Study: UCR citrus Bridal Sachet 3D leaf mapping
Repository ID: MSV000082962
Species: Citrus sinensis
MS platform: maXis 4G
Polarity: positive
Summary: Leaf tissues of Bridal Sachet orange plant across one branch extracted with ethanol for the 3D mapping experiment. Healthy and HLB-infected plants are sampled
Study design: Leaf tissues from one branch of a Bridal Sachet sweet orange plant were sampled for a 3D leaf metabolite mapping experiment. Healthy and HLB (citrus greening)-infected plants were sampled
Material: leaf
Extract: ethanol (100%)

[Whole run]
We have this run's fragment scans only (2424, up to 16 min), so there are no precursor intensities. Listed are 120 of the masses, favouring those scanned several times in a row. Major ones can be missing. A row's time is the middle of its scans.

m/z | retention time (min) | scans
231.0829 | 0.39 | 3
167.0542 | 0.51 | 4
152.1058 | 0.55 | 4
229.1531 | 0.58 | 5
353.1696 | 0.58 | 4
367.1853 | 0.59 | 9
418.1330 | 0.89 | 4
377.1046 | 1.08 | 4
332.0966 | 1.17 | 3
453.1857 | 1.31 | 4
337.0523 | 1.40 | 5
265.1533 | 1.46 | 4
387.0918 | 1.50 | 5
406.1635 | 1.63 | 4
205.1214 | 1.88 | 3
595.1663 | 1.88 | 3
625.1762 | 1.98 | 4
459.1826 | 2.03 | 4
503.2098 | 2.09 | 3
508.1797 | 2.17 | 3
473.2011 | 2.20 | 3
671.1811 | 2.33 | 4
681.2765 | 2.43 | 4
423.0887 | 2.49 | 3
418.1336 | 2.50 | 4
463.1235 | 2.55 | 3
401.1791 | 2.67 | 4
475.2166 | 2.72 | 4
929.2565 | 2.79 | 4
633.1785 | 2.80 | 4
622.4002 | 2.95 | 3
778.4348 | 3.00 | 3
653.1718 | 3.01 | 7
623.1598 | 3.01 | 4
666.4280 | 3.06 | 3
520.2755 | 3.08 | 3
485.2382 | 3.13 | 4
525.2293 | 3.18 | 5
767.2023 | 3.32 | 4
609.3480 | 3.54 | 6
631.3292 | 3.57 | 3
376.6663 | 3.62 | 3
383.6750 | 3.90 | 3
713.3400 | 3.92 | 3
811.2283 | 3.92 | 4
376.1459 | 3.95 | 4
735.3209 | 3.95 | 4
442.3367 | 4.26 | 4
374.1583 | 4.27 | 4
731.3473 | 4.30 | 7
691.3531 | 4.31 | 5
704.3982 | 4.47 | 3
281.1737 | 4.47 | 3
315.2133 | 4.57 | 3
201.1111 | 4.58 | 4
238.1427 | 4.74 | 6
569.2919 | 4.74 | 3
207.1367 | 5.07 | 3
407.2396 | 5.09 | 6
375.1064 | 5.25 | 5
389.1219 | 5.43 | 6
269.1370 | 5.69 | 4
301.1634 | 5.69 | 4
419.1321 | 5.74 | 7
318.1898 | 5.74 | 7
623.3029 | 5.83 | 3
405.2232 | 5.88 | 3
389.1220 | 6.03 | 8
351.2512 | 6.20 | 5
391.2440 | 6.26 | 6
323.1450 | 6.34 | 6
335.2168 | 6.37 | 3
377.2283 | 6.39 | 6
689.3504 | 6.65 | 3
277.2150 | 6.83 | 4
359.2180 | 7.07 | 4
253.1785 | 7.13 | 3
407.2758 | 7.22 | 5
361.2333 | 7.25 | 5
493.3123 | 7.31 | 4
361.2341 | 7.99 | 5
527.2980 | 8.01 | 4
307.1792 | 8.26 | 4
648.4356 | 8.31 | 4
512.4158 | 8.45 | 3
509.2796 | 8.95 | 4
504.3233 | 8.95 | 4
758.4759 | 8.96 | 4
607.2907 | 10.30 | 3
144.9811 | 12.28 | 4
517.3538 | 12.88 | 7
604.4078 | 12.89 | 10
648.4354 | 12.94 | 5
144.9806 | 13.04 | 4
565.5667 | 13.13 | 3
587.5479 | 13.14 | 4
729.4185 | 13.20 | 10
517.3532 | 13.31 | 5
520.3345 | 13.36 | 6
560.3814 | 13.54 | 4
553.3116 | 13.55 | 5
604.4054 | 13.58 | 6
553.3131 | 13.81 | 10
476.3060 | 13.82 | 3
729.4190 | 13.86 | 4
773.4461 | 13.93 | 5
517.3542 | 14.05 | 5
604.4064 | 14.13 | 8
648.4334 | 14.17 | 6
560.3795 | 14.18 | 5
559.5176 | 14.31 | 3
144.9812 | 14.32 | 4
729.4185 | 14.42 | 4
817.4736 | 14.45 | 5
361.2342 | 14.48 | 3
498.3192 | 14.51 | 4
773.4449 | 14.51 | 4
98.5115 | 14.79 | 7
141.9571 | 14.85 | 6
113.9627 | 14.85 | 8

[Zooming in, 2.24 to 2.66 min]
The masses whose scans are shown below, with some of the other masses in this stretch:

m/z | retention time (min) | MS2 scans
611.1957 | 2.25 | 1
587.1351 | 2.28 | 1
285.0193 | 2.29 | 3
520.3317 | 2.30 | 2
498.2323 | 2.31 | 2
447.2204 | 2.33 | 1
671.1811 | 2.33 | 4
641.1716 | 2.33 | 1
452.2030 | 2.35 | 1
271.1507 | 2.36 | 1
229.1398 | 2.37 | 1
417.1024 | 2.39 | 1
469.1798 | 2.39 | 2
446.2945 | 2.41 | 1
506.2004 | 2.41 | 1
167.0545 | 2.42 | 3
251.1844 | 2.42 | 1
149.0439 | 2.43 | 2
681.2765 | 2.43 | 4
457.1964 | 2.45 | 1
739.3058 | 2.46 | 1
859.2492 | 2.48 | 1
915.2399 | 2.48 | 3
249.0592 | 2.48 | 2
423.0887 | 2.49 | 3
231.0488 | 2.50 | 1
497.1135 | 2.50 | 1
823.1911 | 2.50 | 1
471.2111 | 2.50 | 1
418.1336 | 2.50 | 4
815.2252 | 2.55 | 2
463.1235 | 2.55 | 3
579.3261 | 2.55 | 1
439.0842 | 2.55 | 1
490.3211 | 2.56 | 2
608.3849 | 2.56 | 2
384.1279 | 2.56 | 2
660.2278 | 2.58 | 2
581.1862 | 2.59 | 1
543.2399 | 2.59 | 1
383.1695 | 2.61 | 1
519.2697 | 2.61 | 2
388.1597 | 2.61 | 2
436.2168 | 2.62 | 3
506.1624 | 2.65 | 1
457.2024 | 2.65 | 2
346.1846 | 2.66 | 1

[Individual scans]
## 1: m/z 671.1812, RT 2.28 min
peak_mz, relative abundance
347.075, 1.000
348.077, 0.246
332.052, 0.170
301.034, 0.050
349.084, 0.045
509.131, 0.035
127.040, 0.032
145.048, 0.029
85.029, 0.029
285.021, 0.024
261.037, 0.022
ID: Ion C29H35O18+, likely [M+H]+ of C29H34O18; structure open. Class: Flavonoids.
Chance of each structure for C29H34O18 [M+H]+:
8% COc1cc(-c2oc3cc(O)c(OC)c(O)c3c(=O)c2OC2OC(COC3OC(CO)C(O)C(O)C3O)C(O)C(O)C2O)ccc1O
3% Limocitrin 3-O-sophoroside, COc1cc(-c2oc3c(OC)c(O)cc(O)c3c(=O)c2OC2OC(CO)C(O)C(O)C2OC2OC(CO)C(O)C(O)C2O)ccc1O
3% COc1cc(-c2oc3c(OC)c(O)cc(O)c3c(=O)c2OC2OC(COC3OC(CO)C(O)C(O)C3O)C(O)C(O)C2O)ccc1O (in silico)
86% none of these
Peak assignments:
349.084 C24H13O3+
347.075 C17H15O8+
301.034 C15H9O7+

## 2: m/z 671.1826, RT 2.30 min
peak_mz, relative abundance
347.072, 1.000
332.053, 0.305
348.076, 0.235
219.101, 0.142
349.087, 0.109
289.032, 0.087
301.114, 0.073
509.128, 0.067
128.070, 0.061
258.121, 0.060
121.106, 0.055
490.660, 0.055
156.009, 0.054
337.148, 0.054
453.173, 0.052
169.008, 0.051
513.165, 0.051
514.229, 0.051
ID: Ion C29H35O18+, likely [M+H]+ of C29H34O18; structure open. Class: Flavonoids.
Peak assignments:
509.128 C23H25O13+
453.173 C22H29O10+
349.087 C24H13O3+
337.148 C14H25O9+
301.114 C10H21O10+
289.032 C14H9O7+
219.101 C13H15O3+

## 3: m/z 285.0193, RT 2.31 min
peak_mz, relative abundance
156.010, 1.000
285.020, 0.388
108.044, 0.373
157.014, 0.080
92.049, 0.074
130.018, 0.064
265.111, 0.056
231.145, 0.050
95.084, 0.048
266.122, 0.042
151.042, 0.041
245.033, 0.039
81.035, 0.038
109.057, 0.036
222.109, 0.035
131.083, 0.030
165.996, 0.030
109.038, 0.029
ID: [M+H]+ of C10H9ClN4O2S, probably Sulfachloropyridazine, Nc1ccc(S(=O)(=O)Nc2ccc(Cl)nn2)cc1. Class: Benzene and substituted derivatives. This scan alone may not settle the call.
Chance of each structure for C10H9ClN4O2S [M+H]+:
77% Sulfachloropyridazine, Nc1ccc(S(=O)(=O)Nc2ccc(Cl)nn2)cc1
10% Sulfaclozine, Nc1ccc(S(=O)(=O)Nc2cncc(Cl)n2)cc1
13% none of these
Peak assignments:
285.020 C10H10ClN4O2S+ (precursor)
156.010 C6H6NO2S+ from *S(=O)(=O)c1ccc(N)cc1
108.044 C6H6NO+
92.049 C6H6N+ from *c1ccc(N)cc1

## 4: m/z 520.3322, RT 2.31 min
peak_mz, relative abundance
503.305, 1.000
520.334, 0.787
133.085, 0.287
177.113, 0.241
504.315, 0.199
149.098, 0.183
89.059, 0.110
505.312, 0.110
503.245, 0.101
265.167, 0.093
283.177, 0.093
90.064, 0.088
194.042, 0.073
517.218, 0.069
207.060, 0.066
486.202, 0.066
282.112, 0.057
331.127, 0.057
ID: [M+NH4]+ of C22H46O12, probably undecaethylene glycol, OCCOCCOCCOCCOCCOCCOCCOCCOCCOCCOCCO. This scan alone may not settle the call.
Chance of each structure for C22H46O12 [M+NH4]+:
74% undecaethylene glycol, OCCOCCOCCOCCOCCOCCOCCOCCOCCOCCOCCO
26% none of these
Peak assignments:
520.334 C22H50NO12+ (precursor)
503.305 C22H47O12+ (loss of NH3)
177.113 C8H17O4+ from *CCOCCOCCOCCO
133.085 C6H13O3+ from *CCOCCOCCO
89.059 C4H9O2+ from *CCOCCO

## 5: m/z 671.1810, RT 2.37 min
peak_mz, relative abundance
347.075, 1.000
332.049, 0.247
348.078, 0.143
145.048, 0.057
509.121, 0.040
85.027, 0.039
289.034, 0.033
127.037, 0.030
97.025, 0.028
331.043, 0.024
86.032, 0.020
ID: Ion C29H35O18+, likely [M+H]+ of C29H34O18; structure open. Class: Flavonoids.
Chance of each structure for C29H34O18 [M+H]+:
8% COc1cc(-c2oc3cc(O)c(OC)c(O)c3c(=O)c2OC2OC(COC3OC(CO)C(O)C(O)C3O)C(O)C(O)C2O)ccc1O
3% Limocitrin 3-O-sophoroside, COc1cc(-c2oc3c(OC)c(O)cc(O)c3c(=O)c2OC2OC(CO)C(O)C(O)C2OC2OC(CO)C(O)C(O)C2O)ccc1O
3% COc1cc(-c2oc3c(OC)c(O)cc(O)c3c(=O)c2OC2OC(COC3OC(CO)C(O)C(O)C3O)C(O)C(O)C2O)ccc1O (in silico)
86% none of these
Peak assignments:
347.075 C17H15O8+
145.048 C6H9O4+

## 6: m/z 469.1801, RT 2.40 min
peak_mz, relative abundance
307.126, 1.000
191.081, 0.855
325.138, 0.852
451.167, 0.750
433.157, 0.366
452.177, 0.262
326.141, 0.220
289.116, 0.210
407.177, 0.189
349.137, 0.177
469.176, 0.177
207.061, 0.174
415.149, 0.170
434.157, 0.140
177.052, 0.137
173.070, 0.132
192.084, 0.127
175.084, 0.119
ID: Mass differences fit H2O to 451.167, 2 H2O to 433.157, C6H10O5 to 307.126, C6H12O6 to 289.116. Tentative formulas, best first: C21H29N2O10+, score 0.46. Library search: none.

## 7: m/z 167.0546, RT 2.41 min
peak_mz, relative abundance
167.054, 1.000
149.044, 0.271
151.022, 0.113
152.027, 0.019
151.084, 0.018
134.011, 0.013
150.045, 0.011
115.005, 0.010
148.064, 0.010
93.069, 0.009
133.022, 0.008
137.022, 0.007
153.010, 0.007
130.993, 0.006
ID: Ion C5H11O6+, likely [M+H]+ of C5H10O6; structure open. This scan alone may not settle the call.
Chance of each structure for C5H10O6 [M+H]+:
24% Xylonic acid, O=C(O)C(O)C(O)C(O)CO
5% Xylan,Birch, OC1OC(O)C(O)C(O)C1O
71% none of these
Peak assignments:
167.054 C5H11O6+ (precursor)
151.022 C4H7O6+ (loss of CH4)
149.044 C5H9O5+ (loss of H2O)

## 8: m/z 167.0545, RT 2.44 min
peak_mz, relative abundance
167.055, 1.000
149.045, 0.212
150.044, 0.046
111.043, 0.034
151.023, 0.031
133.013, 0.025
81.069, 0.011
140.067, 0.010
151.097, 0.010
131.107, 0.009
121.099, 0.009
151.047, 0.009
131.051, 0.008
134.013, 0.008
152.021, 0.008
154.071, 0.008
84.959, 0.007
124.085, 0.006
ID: Ion C5H11O6+, likely [M+H]+ of C5H10O6; structure open. This scan alone may not settle the call.
Chance of each structure for C5H10O6 [M+H]+:
24% Xylonic acid, O=C(O)C(O)C(O)C(O)CO
5% Xylan,Birch, OC1OC(O)C(O)C(O)C1O
71% none of these
Peak assignments:
167.055 C5H11O6+ (precursor)
151.023 C4H7O6+ (loss of CH4)
149.045 C5H9O5+ (loss of H2O)
133.013 C4H5O5+

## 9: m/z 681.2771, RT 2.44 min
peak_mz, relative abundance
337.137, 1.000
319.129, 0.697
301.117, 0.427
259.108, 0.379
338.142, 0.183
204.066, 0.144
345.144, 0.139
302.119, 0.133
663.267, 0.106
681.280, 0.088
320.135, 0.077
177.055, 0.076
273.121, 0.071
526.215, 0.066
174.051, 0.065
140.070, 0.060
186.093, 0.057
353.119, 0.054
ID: Mass differences fit H2O to 663.267. Tentative formulas, best first: C34H41N4O11+, score 0.14; C39H41N2O9+, score 0.08. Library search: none.

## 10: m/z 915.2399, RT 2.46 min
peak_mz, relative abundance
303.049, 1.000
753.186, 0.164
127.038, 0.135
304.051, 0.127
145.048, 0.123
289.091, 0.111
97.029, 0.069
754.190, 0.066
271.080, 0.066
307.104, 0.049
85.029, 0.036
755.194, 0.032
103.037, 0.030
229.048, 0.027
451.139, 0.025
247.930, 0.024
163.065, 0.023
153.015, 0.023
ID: Ion C39H47O25+, likely [M+H]+ of C39H46O25; structure open.
Peak assignments:
753.186 C33H37O20+
307.104 C12H19O9+
303.049 C15H11O7+
289.091 C12H17O8+
271.080 C12H15O7+
145.048 C6H9O4+
127.038 C6H7O3+
97.029 C5H5O2+

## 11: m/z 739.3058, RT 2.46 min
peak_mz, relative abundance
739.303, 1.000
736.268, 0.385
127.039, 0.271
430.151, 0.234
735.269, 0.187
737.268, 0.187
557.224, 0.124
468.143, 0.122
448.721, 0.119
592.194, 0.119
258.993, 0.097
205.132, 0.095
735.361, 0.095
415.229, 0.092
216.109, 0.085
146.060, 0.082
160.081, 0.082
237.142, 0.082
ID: No confident formula. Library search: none.

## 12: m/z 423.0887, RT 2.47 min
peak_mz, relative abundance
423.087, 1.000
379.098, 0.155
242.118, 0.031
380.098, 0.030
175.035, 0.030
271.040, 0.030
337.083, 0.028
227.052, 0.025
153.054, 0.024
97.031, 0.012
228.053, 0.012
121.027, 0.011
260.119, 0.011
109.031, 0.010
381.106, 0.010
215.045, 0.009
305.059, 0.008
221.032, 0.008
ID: Ion formula probably C17H20NaO11+.
Peak assignments:
423.087 C17H20NaO11+ (precursor)
379.098 C16H20NaO9+ (loss of CO2)
271.040 C9H12NaO8+
227.052 C8H12NaO6+
175.035 C8H8NaO3+
153.054 C8H9O3+

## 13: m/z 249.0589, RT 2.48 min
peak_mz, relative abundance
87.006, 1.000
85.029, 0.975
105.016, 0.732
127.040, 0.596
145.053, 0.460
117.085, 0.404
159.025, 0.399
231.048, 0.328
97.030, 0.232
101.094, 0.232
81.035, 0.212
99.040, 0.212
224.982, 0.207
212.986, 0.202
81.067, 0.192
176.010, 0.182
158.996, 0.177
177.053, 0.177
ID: Ion formula probably C9H13O8+. This ion alone may not settle the call. Much of the strong signal is not assigned to this ion.

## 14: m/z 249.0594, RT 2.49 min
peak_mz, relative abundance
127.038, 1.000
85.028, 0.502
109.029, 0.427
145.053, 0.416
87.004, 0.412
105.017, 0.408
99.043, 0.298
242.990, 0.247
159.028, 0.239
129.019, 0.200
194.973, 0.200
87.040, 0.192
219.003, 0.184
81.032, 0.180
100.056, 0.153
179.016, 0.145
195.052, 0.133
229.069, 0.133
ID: Ion formula probably C9H13O8+. This ion alone may not settle the call.
Peak assignments:
159.028 C6H7O5+ (loss of C3H6O3)
129.019 C5H5O4+
127.038 C6H7O3+
109.029 C6H5O2+
105.017 C3H5O4+
99.043 C5H7O2+
85.028 C4H5O2+
81.032 C5H5O+

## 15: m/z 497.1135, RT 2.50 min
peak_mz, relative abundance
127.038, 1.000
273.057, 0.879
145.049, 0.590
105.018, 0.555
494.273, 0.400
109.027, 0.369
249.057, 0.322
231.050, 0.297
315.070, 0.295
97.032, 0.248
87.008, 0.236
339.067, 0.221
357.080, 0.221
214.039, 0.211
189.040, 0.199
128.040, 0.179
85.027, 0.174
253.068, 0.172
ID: Fragments with one fitting formula: 87.008 C3H3O3+. No confident formula. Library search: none.

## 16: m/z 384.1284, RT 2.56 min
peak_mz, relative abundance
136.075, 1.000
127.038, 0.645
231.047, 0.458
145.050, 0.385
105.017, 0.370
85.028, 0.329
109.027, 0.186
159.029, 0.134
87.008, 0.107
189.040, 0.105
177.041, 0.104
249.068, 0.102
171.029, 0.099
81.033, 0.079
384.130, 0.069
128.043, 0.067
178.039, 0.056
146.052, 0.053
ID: Ion formula C17H22NO9+; adduct and structure open.
Peak assignments:
384.130 C17H22NO9+ (precursor)
231.047 C9H11O7+
189.040 C7H9O6+
171.029 C7H7O5+
159.029 C6H7O5+
145.050 C6H9O4+
136.075 C8H10NO+
127.038 C6H7O3+
109.027 C6H5O2+
105.017 C3H5O4+
87.008 C3H3O3+
85.028 C4H5O2+
81.033 C5H5O+

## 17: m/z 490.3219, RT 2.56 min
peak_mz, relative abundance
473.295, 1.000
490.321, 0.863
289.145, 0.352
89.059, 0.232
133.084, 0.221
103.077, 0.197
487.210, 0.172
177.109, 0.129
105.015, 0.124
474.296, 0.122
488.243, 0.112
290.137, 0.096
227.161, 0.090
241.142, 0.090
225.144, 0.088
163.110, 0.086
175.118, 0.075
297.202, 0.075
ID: Tentatively COCCOCCOCCOCCOCCOCCOCCOCCOCCOCCO (C21H44O11, [M+NH4]+). This scan alone may not settle the call.
Chance of each structure for C21H44O11 [M+NH4]+:
60% COCCOCCOCCOCCOCCOCCOCCOCCOCCOCCO
40% none of these
Peak assignments:
490.321 C21H48NO11+ (precursor)
473.295 C21H45O11+ (loss of NH3)
241.142 C13H21O4+
163.110 C11H15O+
133.084 C6H13O3+
89.059 C4H9O2+

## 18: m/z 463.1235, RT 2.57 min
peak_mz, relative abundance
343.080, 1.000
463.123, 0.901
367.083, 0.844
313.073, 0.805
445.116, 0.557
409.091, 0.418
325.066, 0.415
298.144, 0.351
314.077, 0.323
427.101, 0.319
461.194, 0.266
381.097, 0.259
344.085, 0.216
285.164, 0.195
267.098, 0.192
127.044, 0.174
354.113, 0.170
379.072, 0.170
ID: Ion formula C22H23O11+; adduct and structure open. Class: Flavonoids.
Peak assignments:
463.123 C22H23O11+ (precursor)
427.101 C22H19O9+ (loss of 2 H2O)
409.091 C22H17O8+ (loss of 3 H2O)
381.097 C21H17O7+
367.083 C20H15O7+
343.080 C18H15O7+
325.066 C18H13O6+
313.073 C10H17O11+

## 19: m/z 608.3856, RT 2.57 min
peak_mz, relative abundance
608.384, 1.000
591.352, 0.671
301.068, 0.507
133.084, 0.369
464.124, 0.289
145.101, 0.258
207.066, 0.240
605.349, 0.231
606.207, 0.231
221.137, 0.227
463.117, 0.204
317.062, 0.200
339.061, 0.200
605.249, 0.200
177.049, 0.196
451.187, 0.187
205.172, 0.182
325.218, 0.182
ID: Ion formula probably C26H58NO14+.

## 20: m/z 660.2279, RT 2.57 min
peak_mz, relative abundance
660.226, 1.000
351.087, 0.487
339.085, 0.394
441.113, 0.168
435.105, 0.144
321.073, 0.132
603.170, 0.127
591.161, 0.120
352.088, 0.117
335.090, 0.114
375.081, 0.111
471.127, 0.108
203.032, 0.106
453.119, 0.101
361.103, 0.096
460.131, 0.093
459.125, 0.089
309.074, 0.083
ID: Tentative formulas, best first: C32H38NO14+, score 0.29. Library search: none.

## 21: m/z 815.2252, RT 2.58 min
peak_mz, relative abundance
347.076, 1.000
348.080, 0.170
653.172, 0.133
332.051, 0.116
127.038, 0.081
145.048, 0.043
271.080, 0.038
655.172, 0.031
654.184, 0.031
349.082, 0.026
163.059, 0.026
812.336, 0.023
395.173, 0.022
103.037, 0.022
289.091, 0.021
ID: Ion C35H43O22+, likely [M+H]+ of C35H42O22; structure open.
Chance of each structure for C35H42O22 [M+H]+:
16% COc1cc(-c2oc3c(OC)c(O)cc(O)c3c(=O)c2OC2OC(COC(=O)CC(C)(O)CC(=O)OC3OC(CO)C(O)C(O)C3O)C(O)C(O)C2O)ccc1O
84% none of these
Peak assignments:
347.076 C17H15O8+
145.048 C6H9O4+
127.038 C6H7O3+

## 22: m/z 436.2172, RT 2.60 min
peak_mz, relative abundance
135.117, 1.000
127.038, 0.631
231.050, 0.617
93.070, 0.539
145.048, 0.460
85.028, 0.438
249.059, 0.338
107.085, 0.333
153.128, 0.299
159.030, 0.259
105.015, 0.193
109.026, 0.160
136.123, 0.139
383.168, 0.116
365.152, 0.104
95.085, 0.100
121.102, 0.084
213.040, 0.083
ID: Ion C19H34NO10+, likely [M+NH4]+ of C19H30O10; structure open. Class: Prenol lipids.
Peak assignments:
383.168 C19H27O8+ (loss of 2 H2O + NH3)
249.059 C9H13O8+
231.050 C9H11O7+
213.040 C9H9O6+
159.030 C6H7O5+
145.048 C6H9O4+
135.117 C10H15+
127.038 C6H7O3+
121.102 C9H13+
107.085 C8H11+
95.085 C7H11+
93.070 C7H9+
85.028 C4H5O2+

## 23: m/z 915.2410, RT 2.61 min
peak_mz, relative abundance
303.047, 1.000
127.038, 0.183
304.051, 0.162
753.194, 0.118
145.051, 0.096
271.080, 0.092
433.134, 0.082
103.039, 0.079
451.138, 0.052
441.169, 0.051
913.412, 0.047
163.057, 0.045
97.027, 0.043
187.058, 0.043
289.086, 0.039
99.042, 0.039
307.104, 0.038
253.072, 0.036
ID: Ion C39H47O25+, likely [M+H]+ of C39H46O25; structure open.
Peak assignments:
451.138 C25H23O8+
441.169 C28H25O5+
433.134 C18H25O12+
303.047 C15H11O7+
271.080 C12H15O7+
187.058 C8H11O5+
127.038 C6H7O3+
103.039 C4H7O3+
97.027 C5H5O2+

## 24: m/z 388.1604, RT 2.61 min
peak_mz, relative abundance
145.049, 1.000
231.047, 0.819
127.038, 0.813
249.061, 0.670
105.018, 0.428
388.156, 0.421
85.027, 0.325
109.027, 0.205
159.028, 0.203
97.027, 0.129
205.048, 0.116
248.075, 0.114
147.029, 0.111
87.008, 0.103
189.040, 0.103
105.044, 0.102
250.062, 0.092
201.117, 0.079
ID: Ion C17H26NO9+, likely [M+NH4]+ of C17H22O9; structure open. Class: Organooxygen compounds.
Chance of each structure for C17H22O9 [M+NH4]+:
19% O=C(O)CC(=O)OCC1OC(OCCc2ccccc2)C(O)C(O)C1O (in silico)
81% none of these
Peak assignments:
388.156 C17H26NO9+ (precursor)
249.061 C9H13O8+
248.075 C9H14NO7+
231.047 C9H11O7+
205.048 C11H9O4+
189.040 C7H9O6+
159.028 C6H7O5+
147.029 C5H7O5+
145.049 C6H9O4+
127.038 C6H7O3+
109.027 C6H5O2+
105.018 C3H5O4+
97.027 C5H5O2+
87.008 C3H3O3+
85.027 C4H5O2+

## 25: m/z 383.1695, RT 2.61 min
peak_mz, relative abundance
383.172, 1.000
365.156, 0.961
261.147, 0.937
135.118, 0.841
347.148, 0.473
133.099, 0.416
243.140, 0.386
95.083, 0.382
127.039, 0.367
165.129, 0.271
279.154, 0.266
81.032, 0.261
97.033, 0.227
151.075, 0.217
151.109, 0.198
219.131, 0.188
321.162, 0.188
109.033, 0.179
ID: Ion formula probably C19H27O8+. This ion alone may not settle the call.

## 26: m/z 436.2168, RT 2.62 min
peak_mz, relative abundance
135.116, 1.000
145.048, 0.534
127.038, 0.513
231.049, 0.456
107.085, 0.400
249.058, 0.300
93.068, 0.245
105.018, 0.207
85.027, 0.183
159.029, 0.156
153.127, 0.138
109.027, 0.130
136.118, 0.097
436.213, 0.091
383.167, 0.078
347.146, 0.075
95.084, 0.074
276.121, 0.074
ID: Ion C19H34NO10+, likely [M+NH4]+ of C19H30O10; structure open. Class: Prenol lipids.
Chance of each structure for C19H30O10 [M+NH4]+:
16% CC(C)C1=CC(OC2OC(COC(=O)CC(=O)O)C(O)C(O)C2O)C(C)(O)CC1
6% CC(C)C1=C(OC2OC(COC(=O)CC(=O)O)C(O)C(O)C2O)CC(C)(O)CC1
78% none of these
Peak assignments:
436.213 C19H34NO10+ (precursor)
383.167 C19H27O8+ (loss of 2 H2O + NH3)
347.146 C19H23O6+
249.058 C9H13O8+
231.049 C9H11O7+
159.029 C6H7O5+
153.127 C10H17O+
145.048 C6H9O4+
135.116 C10H15+
127.038 C6H7O3+
109.027 C6H5O2+
107.085 C8H11+
105.018 C3H5O4+
95.084 C7H11+
93.068 C7H9+
85.027 C4H5O2+

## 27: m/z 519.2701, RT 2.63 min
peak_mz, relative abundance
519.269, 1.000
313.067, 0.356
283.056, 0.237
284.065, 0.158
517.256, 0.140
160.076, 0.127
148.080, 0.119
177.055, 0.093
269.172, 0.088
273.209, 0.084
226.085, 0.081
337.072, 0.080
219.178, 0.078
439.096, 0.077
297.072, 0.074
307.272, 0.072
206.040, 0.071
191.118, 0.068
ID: Ion C27H39N2O8+, likely [M+H]+ of C27H38N2O8; structure open. This scan alone may not settle the call.
Peak assignments:
519.269 C27H39N2O8+ (precursor)
313.067 C12H13N2O8+
307.272 C19H35N2O+
297.072 C12H13N2O7+
226.085 C14H12NO2+
191.118 C11H15N2O+
177.055 C10H9O3+
160.076 C10H10NO+

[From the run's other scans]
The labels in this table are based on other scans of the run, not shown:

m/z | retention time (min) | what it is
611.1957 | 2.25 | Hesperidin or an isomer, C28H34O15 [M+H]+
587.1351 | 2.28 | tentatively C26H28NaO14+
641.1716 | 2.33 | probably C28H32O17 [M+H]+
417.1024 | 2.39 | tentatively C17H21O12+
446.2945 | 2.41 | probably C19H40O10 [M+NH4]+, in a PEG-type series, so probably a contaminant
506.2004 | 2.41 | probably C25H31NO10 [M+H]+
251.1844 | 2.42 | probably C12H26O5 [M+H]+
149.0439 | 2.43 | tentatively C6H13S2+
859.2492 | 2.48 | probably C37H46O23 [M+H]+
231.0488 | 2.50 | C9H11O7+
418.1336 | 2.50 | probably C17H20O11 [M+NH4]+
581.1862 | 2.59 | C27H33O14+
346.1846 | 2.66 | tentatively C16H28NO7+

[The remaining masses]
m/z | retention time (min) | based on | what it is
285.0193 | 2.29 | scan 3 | likely Sulfachloropyridazine, C10H9ClN4O2S [M+H]+, often an added standard
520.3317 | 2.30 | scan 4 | likely undecaethylene glycol, C22H46O12 [M+NH4]+, usually a lab contaminant
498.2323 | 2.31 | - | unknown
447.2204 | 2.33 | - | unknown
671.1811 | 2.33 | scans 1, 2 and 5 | probably C29H34O18 [M+H]+
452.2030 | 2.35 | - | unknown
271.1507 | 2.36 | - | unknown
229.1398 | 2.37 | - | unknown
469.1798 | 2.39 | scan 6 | unknown
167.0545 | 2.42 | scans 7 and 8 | probably C5H10O6 [M+H]+
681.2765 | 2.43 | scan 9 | unknown
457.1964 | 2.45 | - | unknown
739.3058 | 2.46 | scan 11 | unknown
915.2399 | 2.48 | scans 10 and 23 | probably C39H46O25 [M+H]+
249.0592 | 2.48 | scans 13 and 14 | tentatively C9H13O8+ (the spectrum may be mixed)
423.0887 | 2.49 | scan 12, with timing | probably [M+Na]+ of the molecule that gives 418.1336 (C17H20O11)
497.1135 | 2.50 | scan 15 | unknown
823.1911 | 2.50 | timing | probably [2M+Na]+ of the molecule that gives 418.1336 (C17H20O11)
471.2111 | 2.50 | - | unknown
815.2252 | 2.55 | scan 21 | probably C35H42O22 [M+H]+
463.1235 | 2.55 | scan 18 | C22H23O11+
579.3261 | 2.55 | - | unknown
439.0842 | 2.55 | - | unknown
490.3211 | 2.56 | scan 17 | tentatively COCCOCCOCCOCCOCCOCCOCCOCCOCCOCCO, C21H44O11 [M+NH4]+, usually a lab contaminant
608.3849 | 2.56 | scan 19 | tentatively C26H58NO14+
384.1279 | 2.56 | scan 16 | C17H22NO9+
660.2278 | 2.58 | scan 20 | unknown
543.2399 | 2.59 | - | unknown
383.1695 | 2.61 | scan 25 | tentatively C19H27O8+
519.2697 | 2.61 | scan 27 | probably C27H38N2O8 [M+H]+
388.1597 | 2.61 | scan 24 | probably C17H22O9 [M+NH4]+
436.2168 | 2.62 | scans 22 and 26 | probably C19H30O10 [M+NH4]+
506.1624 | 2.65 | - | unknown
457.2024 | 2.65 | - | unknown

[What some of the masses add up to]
- At 2.50 min, 3 masses probably come from one molecule, C17H20O11: 418.1336 [M+NH4]+, 423.0887 [M+Na]+ and 823.1911 [2M+Na]+.